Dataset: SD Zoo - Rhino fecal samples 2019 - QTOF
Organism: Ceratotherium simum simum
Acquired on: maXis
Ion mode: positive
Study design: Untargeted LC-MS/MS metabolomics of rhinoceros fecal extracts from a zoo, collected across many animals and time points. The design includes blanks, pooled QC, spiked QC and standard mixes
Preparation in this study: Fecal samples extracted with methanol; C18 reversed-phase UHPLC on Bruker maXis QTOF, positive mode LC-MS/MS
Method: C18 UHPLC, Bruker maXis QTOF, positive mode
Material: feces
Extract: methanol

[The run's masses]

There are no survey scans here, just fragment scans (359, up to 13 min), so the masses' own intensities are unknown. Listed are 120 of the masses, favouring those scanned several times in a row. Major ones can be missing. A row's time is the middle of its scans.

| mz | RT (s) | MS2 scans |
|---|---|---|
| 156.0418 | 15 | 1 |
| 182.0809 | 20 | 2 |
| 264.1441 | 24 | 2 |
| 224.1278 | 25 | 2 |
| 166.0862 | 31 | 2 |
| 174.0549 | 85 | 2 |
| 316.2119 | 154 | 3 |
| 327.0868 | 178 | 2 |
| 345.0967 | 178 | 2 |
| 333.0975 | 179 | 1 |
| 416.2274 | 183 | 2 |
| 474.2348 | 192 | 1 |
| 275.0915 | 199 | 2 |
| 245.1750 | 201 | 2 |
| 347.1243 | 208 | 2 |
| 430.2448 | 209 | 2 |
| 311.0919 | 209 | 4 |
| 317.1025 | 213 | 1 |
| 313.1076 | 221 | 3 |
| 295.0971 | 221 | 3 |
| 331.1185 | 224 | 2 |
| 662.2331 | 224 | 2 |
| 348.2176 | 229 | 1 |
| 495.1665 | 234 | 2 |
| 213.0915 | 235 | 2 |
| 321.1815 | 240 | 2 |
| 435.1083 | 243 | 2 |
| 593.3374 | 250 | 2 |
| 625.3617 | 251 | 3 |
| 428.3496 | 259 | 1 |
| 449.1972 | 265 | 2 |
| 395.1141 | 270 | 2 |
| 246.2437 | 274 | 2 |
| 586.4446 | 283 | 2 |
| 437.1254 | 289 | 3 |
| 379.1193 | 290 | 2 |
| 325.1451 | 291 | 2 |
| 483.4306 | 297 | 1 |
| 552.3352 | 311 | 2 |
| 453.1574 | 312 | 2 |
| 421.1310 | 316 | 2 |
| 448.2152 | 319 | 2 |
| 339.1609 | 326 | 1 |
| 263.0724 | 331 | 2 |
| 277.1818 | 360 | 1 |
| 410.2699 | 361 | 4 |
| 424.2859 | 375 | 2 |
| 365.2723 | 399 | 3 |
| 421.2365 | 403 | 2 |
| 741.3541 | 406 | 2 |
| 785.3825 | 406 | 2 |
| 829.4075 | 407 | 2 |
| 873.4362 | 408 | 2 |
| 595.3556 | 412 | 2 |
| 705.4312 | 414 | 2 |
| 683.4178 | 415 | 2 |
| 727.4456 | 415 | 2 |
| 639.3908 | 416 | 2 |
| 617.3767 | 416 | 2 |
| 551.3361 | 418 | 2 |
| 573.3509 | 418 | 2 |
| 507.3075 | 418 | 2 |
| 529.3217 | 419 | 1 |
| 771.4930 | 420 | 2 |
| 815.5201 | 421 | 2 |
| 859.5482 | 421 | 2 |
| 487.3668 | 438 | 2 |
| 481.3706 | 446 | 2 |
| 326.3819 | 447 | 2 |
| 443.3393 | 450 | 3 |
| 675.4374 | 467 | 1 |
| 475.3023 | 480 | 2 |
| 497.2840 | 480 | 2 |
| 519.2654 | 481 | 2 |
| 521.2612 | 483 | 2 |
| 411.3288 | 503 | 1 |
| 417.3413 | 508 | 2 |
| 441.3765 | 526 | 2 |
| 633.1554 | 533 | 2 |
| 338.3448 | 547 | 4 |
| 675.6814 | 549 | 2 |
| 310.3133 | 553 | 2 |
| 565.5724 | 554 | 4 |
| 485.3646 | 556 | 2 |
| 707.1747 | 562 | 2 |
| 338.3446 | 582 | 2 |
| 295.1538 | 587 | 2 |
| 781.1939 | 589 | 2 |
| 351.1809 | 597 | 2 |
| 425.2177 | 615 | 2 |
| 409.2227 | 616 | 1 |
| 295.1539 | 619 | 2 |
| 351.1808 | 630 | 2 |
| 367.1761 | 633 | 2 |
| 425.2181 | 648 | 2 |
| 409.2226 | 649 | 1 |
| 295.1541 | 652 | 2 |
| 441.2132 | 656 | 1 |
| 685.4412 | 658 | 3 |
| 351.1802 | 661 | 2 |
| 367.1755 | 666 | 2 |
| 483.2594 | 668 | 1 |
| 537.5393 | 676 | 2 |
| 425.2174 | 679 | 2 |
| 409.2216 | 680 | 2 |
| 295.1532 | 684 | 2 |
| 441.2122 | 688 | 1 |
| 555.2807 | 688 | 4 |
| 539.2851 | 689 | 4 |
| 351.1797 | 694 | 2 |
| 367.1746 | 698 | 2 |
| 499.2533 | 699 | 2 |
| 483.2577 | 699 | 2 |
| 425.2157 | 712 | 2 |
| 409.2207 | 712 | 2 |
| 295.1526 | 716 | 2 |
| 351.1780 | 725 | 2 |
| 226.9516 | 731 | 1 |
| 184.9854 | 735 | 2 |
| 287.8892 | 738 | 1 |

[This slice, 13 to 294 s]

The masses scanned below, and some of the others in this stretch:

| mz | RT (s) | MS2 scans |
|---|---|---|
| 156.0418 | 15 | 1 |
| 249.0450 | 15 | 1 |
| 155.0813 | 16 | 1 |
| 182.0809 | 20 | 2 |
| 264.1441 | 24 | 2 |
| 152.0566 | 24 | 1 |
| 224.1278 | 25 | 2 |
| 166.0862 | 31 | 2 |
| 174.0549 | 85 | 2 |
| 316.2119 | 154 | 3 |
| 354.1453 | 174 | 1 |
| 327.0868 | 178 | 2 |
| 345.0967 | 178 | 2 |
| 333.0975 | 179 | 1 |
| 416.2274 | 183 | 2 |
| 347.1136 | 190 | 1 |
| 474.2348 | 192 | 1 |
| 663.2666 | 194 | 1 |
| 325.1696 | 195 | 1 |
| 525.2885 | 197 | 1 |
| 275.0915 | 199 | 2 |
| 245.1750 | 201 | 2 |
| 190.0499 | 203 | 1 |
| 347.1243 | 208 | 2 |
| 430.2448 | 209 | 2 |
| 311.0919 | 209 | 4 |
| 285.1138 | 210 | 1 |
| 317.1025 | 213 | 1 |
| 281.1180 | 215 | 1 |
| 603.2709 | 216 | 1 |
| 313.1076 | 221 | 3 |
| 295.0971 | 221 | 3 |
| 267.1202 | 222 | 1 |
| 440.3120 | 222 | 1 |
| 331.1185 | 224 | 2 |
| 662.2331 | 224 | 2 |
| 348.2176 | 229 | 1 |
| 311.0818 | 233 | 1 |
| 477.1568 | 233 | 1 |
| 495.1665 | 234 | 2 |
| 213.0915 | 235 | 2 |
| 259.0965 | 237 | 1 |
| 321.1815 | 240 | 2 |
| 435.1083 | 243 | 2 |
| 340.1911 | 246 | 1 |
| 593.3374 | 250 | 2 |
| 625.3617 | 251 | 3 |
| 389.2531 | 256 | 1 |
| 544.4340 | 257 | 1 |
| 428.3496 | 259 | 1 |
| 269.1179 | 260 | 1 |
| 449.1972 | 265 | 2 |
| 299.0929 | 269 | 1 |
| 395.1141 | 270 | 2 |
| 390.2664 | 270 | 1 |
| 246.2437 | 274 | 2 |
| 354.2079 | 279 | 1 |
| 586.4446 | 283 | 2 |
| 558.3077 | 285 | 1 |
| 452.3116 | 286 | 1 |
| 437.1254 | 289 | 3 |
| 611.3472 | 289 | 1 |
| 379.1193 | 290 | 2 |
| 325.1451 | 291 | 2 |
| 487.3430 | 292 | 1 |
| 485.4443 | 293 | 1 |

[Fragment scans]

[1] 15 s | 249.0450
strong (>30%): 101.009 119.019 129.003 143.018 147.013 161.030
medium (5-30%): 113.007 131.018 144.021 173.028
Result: No confident formula. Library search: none.

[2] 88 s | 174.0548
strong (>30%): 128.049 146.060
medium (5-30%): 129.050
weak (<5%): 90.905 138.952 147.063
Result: Neutral formula C10H7NO2 ([M+H]+); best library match 2-quinolinecarboxylic acid, SMILES O=C(O)c1ccc2ccccc2n1. (Organoheterocyclic compounds / Quinolines and derivatives).
Fragment ions:
  146.060 C9H8NO+ loss of CO
  128.049 C9H6N+ loss of CH2O2

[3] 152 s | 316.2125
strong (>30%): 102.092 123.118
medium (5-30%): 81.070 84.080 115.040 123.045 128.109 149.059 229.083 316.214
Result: Likely formula C16H29NO5 ([M+H]+, ion C16H30NO5+). This scan alone may not settle the call.
Fragment ions:
  316.214 C16H30NO5+ (precursor)
  149.059 C9H9O2+
  128.109 C7H14NO+
  123.118 C9H15+
  115.040 C5H7O3+
  102.092 C5H12NO+
  84.080 C5H10N+
  81.070 C6H9+
Chance of each structure for C16H29NO5 [M+H]+:
  COC(=O)CCC(=O)OCCN1C(C)(C)CC(O)CC1(C)C: 9%
  CC1(C)CC(OC(=O)CCCC(=O)O)CC(C)(C)N1CCO (in silico): 3%
  none of these: 88%

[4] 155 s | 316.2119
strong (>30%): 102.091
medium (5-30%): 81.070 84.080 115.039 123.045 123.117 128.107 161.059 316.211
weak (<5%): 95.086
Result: Likely formula C16H29NO5 ([M+H]+, ion C16H30NO5+). Likely class: Fatty Acyls.
Fragment ions:
  316.211 C16H30NO5+ (precursor)
  161.059 C10H9O2+
  128.107 C7H14NO+
  123.117 C9H15+
  115.039 C5H7O3+
  102.091 C5H12NO+
  95.086 C7H11+
  84.080 C5H10N+
  81.070 C6H9+
Chance of each structure for C16H29NO5 [M+H]+:
  COC(=O)CCC(=O)OCCN1C(C)(C)CC(O)CC1(C)C: 11%
  CC1(C)CC(OC(=O)CCCC(=O)O)CC(C)(C)N1CCO (in silico): 3%
  COC(=O)CCC(=O)OC1CC(C)(C)N(CCO)C(C)(C)C1 (in silico): 3%
  none of these: 83%

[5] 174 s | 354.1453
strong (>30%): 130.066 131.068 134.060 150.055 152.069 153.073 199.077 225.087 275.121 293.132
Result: Formula candidates: C19H20N3O4+ 0.66. If right, neutral C19H19N3O4, [M+H]+. Under C19H20N3O4+: fragment formulas: 293.132 C18H17N2O2+, 275.121 C18H15N2O+, 225.087 C10H13N2O4+, 199.077 C13H11O2+, 152.069 C3H10N3O4+, 150.055 C8H8NO2+, 134.060 C8H8NO+, 130.066 C9H8N+. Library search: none.

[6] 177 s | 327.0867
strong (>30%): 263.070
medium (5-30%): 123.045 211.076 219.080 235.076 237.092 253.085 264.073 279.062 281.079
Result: Likely formula C18H14O6 ([M+H]+, ion C18H15O6+).
Fragment ions:
  281.079 C17H13O4+ loss of CH2O2
  263.070 C17H11O3+ loss of CH2O2 + H2O
  253.085 C16H13O3+ loss of C2H2O3
  237.092 C16H13O2+ loss of C2H2O4
  235.076 C16H11O2+ loss of C2H4O4
  219.080 C16H11O+
  211.076 C14H11O2+

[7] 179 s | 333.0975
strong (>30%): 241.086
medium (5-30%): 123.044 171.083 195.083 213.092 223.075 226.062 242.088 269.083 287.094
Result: Likely formula C17H16O7 ([M+H]+, ion C17H17O7+).
Fragment ions:
  287.094 C16H15O5+ loss of CH2O2
  269.083 C16H13O4+ loss of CH2O2 + H2O
  241.086 C15H13O3+ loss of C2H4O4
  223.075 C15H11O2+
  213.092 C14H13O2+
  195.083 C14H11O+
  171.083 C12H11O+

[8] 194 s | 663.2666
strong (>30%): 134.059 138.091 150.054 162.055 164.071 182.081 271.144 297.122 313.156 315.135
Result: No confident formula. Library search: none.

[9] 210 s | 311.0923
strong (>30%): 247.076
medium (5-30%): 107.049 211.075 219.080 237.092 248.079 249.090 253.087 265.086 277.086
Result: Likely formula C18H14O5 ([M+H]+, ion C18H15O5+).
Fragment ions:
  265.086 C17H13O3+ loss of CH2O2
  253.087 C16H13O3+ loss of C2H2O2
  249.090 C17H13O2+ loss of CH2O3
  247.076 C17H11O2+ loss of CH2O2 + H2O
  237.092 C16H13O2+ loss of C2H2O3
  219.080 C16H11O+ loss of C2H4O4
  211.075 C14H11O2+
  107.049 C7H7O+

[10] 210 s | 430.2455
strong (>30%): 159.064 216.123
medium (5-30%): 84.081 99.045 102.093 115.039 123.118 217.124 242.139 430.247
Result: Likely COC(=O)CCC(=O)OCCN1C(C)(C)CC(OC(=O)CCC(=O)OC)CC1(C)C (C21H35NO8, [M+H]+). Likely class: Carboxylic acids and derivatives.
Fragment ions:
  430.247 C21H36NO8+ (precursor)
  242.139 C12H20NO4+
  216.123 C10H18NO4+
  159.064 C7H11O4+ (*CCOC(=O)CCC(=O)OC)
  123.118 C9H15+
  115.039 C5H7O3+ (*C(=O)CCC(=O)OC)
  102.093 C5H12NO+
  99.045 C5H7O2+
  84.081 C5H10N+ tetrahydropyridinium (piperidine type)
Chance of each structure for C21H35NO8 [M+H]+:
  COC(=O)CCC(=O)OCCN1C(C)(C)CC(OC(=O)CCC(=O)OC)CC1(C)C: 77%
  none of these: 23%

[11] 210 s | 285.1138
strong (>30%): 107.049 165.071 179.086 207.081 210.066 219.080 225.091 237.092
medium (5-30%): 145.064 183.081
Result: Likely formula C17H16O4 ([M+H]+, ion C17H17O4+).
Fragment ions:
  237.092 C16H13O2+ loss of CH4O2
  225.091 C15H13O2+ loss of C2H4O2
  219.080 C16H11O+
  207.081 C15H11O+ loss of C2H6O3
  183.081 C13H11O+
  179.086 C14H11+
  165.071 C13H9+
  145.064 C10H9O+
  107.049 C7H7O+

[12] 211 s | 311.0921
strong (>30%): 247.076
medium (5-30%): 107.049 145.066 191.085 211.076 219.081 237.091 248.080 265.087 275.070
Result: Likely formula C18H14O5 ([M+H]+, ion C18H15O5+).
Fragment ions:
  275.070 C18H11O3+ loss of 2 H2O
  265.087 C17H13O3+ loss of CH2O2
  247.076 C17H11O2+ loss of CH2O2 + H2O
  237.091 C16H13O2+ loss of C2H2O3
  219.081 C16H11O+ loss of C2H4O4
  211.076 C14H11O2+
  191.085 C15H11+
  145.066 C10H9O+
  107.049 C7H7O+

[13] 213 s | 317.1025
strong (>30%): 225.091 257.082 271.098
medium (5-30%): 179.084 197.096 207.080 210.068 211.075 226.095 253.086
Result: Likely formula C17H16O6 ([M+H]+, ion C17H17O6+).
Fragment ions:
  271.098 C16H15O4+ loss of CH2O2
  257.082 C15H13O4+ loss of C2H4O2
  253.086 C16H13O3+ loss of CH2O2 + H2O
  225.091 C15H13O2+ loss of C2H4O4
  211.075 C14H11O2+
  207.080 C15H11O+
  197.096 C14H13O+
  179.084 C14H11+
Chance of each structure for C17H16O6 [M+H]+:
  O=C(O)Cc1cc(Cc2ccc(O)c(CC(=O)O)c2)ccc1O: 8%
  O=C(O)CCc1ccc(O)c(-c2cc(CC(=O)O)ccc2O)c1 (in silico): 3%
  none of these: 89%

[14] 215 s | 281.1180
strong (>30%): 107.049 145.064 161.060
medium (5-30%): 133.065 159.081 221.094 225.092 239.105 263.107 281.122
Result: Ion formula C18H17O3+; adduct and structure open.
Fragment ions:
  263.107 C18H15O2+ loss of H2O
  239.105 C16H15O2+ loss of C2H2O
  225.092 C15H13O2+ loss of C3H4O
  161.060 C10H9O2+
  159.081 C11H11O+
  145.064 C10H9O+
  133.065 C9H9O+
  107.049 C7H7O+

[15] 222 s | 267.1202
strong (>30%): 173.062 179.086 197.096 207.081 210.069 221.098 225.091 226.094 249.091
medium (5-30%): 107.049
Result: Likely calcium adduct ion: CaC12H23N2S+.

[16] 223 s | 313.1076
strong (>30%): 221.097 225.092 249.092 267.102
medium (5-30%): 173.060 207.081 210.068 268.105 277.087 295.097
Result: Likely formula C18H16O5 ([M+H]+, ion C18H17O5+).
Fragment ions:
  295.097 C18H15O4+ loss of H2O
  277.087 C18H13O3+ loss of 2 H2O
  267.102 C17H15O3+ loss of CH2O2
  249.092 C17H13O2+ loss of CH2O2 + H2O
  225.092 C15H13O2+ loss of C3H4O3
  221.097 C16H13O+ loss of C2H4O4
  207.081 C15H11O+
  173.060 C11H9O2+

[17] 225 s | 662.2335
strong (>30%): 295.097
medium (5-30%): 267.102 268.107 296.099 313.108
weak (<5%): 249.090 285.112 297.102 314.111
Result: Formula candidates: C28H40NO17+ 0.10. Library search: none.

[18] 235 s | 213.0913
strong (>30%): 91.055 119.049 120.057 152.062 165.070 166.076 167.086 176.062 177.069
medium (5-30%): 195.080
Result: Likely formula C14H12O2 ([M+H]+, ion C14H13O2+).
Fragment ions:
  195.080 C14H11O+ loss of H2O
  177.069 C14H9+ loss of 2 H2O
  167.086 C13H11+ loss of CH2O2
  165.070 C13H9+ loss of CH4O2
  119.049 C8H7O+ loss of C6H6O
  91.055 C7H7+
Chance of each structure for C14H12O2 [M+H]+:
  3-[(E)-2-(4-hydroxyphenyl)ethenyl]phenol, Oc1ccc(C=Cc2cccc(O)c2)cc1: 8%
  stilbene-4,4'-diol, Oc1ccc(C=Cc2ccc(O)cc2)cc1: 7%
  none of these: 85%

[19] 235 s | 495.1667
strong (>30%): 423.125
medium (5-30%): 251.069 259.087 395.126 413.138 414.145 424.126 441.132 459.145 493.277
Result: Ion formula probably C27H27O9+.
Fragment ions:
  459.145 C27H23O7+ loss of 2 H2O
  441.132 C27H21O6+ loss of 3 H2O
  423.125 C27H19O5+
  413.138 C26H21O5+
  395.126 C26H19O4+
  251.069 C16H11O3+

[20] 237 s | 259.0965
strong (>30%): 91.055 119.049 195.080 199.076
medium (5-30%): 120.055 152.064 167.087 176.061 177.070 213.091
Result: Ion formula C15H15O4+; adduct and structure open.
Fragment ions:
  213.091 C14H13O2+ loss of CH2O2
  199.076 C13H11O2+ loss of C2H4O2
  195.080 C14H11O+ loss of CH2O2 + H2O
  177.070 C14H9+
  167.087 C13H11+ loss of C2H4O4
  119.049 C8H7O+
  91.055 C7H7+

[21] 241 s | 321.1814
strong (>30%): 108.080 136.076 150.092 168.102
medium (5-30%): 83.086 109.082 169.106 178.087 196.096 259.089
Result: Likely formula C17H24N2O4 ([M+H]+, ion C17H25N2O4+).
Fragment ions:
  196.096 C10H14NO3+
  178.087 C10H12NO2+
  168.102 C9H14NO2+
  150.092 C9H12NO+
  136.076 C8H10NO+
  108.080 C7H10N+
  83.086 C6H11+

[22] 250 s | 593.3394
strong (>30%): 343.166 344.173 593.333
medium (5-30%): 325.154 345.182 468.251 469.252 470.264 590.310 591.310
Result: Likely formula C33H44N4O6 ([M+H]+, ion C33H45N4O6+). Likely class: Tetrapyrroles and derivatives.
Fragment ions:
  593.333 C33H45N4O6+ (precursor)
  470.264 C26H36N3O5+
  469.252 C30H33N2O3+
Chance of each structure for C33H44N4O6 [M+H]+:
  CCC1=C(C)C(Cc2[nH]c(C=C3N=C(CC4NC(=O)C(C)C4CC)C(C)=C3CCC(=O)O)c(CCC(=O)O)c2C)NC1=O (in silico): 16%
  none of these: 84%

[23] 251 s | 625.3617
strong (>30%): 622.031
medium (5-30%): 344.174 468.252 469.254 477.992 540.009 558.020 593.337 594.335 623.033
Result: Ion formula C34H49N4O7+; adduct and structure open. This scan alone may not settle the call. Much of the strong signal is not assigned to this ion.

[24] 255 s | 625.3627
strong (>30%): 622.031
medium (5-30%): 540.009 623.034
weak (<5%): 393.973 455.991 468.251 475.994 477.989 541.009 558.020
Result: Ion formula probably C34H49N4O7+. This scan alone may not settle the call. Much of the strong signal is not assigned to this ion.

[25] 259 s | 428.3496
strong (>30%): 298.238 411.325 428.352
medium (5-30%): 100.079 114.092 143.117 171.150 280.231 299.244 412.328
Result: Likely formula C23H45N3O4 ([M+H]+, ion C23H46N3O4+). Likely class: Fatty Acyls.
Fragment ions:
  428.352 C23H46N3O4+ (precursor)
  411.325 C23H43N2O4+ loss of NH3
  298.238 C17H32NO3+
  280.231 C17H30NO2+
  171.150 C9H19N2O+
  143.117 C7H15N2O+
  114.092 C6H12NO+
Chance of each structure for C23H45N3O4 [M+H]+:
  CC(=O)NCCCCNCCCNC(=O)CCCCCCCCCCCCC(=O)O (in silico): 20%
  CC(=O)NCCCNCCCCNC(=O)CCCCCCCCCCCCC(=O)O (in silico): 4%
  none of these: 76%

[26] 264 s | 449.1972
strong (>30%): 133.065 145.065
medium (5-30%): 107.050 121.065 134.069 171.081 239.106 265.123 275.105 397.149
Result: Likely formula C27H28O6 ([M+H]+, ion C27H29O6+).
Fragment ions:
  397.149 C26H21O4+
  275.105 C19H15O2+
  265.123 C18H17O2+
  239.106 C16H15O2+
  171.081 C12H11O+
  145.065 C10H9O+
  133.065 C9H9O+
  121.065 C8H9O+
  107.050 C7H7O+

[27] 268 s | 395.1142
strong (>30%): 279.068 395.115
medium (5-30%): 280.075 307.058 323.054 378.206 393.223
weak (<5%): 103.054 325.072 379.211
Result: Ion formula probably C22H19O7+. This scan alone may not settle the call.
Fragment ions:
  395.115 C22H19O7+ (precursor)
  325.072 C18H13O6+ loss of C4H6O
  323.054 C18H11O6+ loss of C4H8O
  307.058 C18H11O5+ loss of C4H8O2
  279.068 C17H11O4+
  103.054 C8H7+

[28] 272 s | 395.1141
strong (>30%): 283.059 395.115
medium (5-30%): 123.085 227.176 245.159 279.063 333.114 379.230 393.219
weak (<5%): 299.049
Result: Ion formula probably C22H19O7+. This scan alone may not settle the call.
Fragment ions:
  395.115 C22H19O7+ (precursor)
  333.114 C21H17O4+ loss of CH2O3
  283.059 C16H11O5+
  279.063 C17H11O4+

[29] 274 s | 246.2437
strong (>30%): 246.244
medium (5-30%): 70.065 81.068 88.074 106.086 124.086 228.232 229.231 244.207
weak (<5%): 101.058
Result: Ion formula C14H32NO2+; adduct and structure open. This scan alone may not settle the call.
Fragment ions:
  246.244 C14H32NO2+ (precursor)
  228.232 C14H30NO+ loss of H2O
  106.086 C4H12NO2+
  101.058 C5H9O2+
  70.065 C4H8N+

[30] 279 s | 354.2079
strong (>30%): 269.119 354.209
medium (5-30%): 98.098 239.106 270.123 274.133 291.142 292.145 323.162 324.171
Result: Ion formula C22H28NO3+; adduct and structure open.
Fragment ions:
  354.209 C22H28NO3+ (precursor)
  323.162 C21H23O3+ loss of CH5N
  291.142 C20H19O2+
  269.119 C17H17O3+ loss of C5H11N
  239.106 C16H15O2+
  98.098 C6H12N+

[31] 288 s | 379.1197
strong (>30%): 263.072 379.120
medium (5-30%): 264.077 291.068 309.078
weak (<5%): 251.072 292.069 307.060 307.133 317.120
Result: Likely formula C22H18O6 ([M+H]+, ion C22H19O6+).
Fragment ions:
  379.120 C22H19O6+ (precursor)
  317.120 C21H17O3+ loss of CH2O3
  309.078 C18H13O5+ loss of C4H6O
  307.133 C20H19O3+ loss of C2O3
  307.060 C18H11O5+ loss of C4H8O
  291.068 C18H11O4+ loss of C4H8O2
  263.072 C17H11O3+
  251.072 C16H11O3+
Chance of each structure for C22H18O6 [M+H]+:
  Glabratephrinol, CC1(C)OC(=O)C2(COc3ccc4c(=O)cc(-c5ccccc5)oc4c32)C1O: 15%
  none of these: 85%

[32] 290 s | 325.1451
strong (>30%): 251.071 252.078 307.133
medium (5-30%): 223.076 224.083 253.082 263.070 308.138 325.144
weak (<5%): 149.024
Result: Ion formula C20H21O4+; adduct and structure open.
Fragment ions:
  325.144 C20H21O4+ (precursor)
  307.133 C20H19O3+ loss of H2O
  263.070 C17H11O3+
  251.071 C16H11O3+ loss of C4H10O
  223.076 C15H11O2+
  149.024 C8H5O3+

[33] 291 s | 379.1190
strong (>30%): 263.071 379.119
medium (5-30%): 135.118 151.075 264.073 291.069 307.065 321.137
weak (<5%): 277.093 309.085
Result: Likely formula C22H18O6 ([M+H]+, ion C22H19O6+). This scan alone may not settle the call.
Fragment ions:
  379.119 C22H19O6+ (precursor)
  291.069 C18H11O4+ loss of C4H8O2
  263.071 C17H11O3+
  151.075 C9H11O2+
Chance of each structure for C22H18O6 [M+H]+:
  Glabratephrinol, CC1(C)OC(=O)C2(COc3ccc4c(=O)cc(-c5ccccc5)oc4c32)C1O: 11%
  none of these: 89%

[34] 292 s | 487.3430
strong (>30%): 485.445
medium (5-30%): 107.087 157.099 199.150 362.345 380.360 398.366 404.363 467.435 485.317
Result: Ion formula C30H47O5+; adduct and structure open. This scan alone may not settle the call. Much of the strong signal is not assigned to this ion.

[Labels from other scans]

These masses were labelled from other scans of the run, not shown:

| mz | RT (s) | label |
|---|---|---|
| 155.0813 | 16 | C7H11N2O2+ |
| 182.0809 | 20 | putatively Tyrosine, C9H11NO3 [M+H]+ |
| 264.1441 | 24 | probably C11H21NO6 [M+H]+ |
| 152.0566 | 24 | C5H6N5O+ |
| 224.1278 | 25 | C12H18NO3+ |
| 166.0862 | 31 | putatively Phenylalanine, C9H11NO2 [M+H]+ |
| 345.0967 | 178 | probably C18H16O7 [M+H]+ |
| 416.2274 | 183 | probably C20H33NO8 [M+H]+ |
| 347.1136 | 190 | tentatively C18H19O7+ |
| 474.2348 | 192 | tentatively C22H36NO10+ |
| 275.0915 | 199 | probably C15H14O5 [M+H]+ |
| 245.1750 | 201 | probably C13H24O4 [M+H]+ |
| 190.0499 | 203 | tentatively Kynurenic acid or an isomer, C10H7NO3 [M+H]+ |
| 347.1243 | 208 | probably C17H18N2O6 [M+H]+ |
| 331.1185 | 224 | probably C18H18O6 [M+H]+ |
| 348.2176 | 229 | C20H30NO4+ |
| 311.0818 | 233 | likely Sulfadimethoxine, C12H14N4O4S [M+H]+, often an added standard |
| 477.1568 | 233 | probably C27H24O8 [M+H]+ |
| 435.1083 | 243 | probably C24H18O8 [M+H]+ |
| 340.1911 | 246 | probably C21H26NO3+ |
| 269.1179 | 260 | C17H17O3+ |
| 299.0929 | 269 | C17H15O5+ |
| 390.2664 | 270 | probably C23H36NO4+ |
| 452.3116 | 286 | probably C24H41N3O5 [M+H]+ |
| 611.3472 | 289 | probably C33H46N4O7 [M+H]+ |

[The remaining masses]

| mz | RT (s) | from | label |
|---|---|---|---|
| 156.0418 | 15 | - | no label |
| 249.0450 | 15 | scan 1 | no label |
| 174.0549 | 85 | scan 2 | putatively 2-quinolinecarboxylic acid, C10H7NO2 [M+H]+ |
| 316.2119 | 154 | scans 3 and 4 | probably C16H29NO5 [M+H]+ |
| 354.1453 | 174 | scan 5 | no label |
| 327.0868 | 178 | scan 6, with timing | probably [M+H-H2O]+ of the molecule that gives 345.0967 (C18H16O7) |
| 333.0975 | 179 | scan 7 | probably C17H16O7 [M+H]+ |
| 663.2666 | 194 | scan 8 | no label |
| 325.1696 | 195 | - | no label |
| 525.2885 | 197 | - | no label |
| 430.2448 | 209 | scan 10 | likely COC(=O)CCC(=O)OCCN1C(C)(C)CC(OC(=O)CCC(=O)OC)CC1(C)C, C21H35NO8 [M+H]+, usually a lab contaminant |
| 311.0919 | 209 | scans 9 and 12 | probably C18H14O5 [M+H]+ |
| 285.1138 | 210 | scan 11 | probably C17H16O4 [M+H]+ |
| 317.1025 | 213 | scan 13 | probably C17H16O6 [M+H]+ |
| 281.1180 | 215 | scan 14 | C18H17O3+ |
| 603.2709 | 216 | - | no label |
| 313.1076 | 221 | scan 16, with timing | probably [M+H-H2O]+ of the molecule that gives 331.1185 (C18H18O6) |
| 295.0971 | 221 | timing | probably [M+H-2H2O]+ of the molecule that gives 331.1185 (C18H18O6) |
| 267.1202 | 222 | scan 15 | probably a calcium adduct ion |
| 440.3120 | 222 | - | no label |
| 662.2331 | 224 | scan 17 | no label |
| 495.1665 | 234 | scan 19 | tentatively C27H27O9+ |
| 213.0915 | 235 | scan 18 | probably C14H12O2 [M+H]+ |
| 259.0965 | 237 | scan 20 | C15H15O4+ |
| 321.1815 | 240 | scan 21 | probably C17H24N2O4 [M+H]+ |
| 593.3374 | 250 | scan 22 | probably C33H44N4O6 [M+H]+ |
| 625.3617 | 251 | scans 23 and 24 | probably C34H49N4O7+ (the spectrum may be mixed) |
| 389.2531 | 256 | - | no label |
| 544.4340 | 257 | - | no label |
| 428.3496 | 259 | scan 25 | probably C23H45N3O4 [M+H]+ |
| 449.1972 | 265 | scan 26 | probably C27H28O6 [M+H]+ |
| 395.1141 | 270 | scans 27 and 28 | tentatively C22H19O7+ |
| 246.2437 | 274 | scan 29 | probably C14H32NO2+ |
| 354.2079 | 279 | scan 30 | C22H28NO3+ |
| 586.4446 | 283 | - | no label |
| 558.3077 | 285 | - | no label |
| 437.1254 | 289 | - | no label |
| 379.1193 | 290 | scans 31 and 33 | probably C22H18O6 [M+H]+ |
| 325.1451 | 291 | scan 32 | C20H21O4+ |
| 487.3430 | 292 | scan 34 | probably C30H47O5+ (the spectrum may be mixed) |
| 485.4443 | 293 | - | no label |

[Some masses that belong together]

- At 178 s, 2 masses probably come from one molecule, C18H16O7: 345.0967 [M+H]+ and 327.0868 [M+H-H2O]+.
- At 224 s, 3 masses probably come from one molecule, C18H18O6: 331.1185 [M+H]+, 313.1076 [M+H-H2O]+ and 295.0971 [M+H-2H2O]+.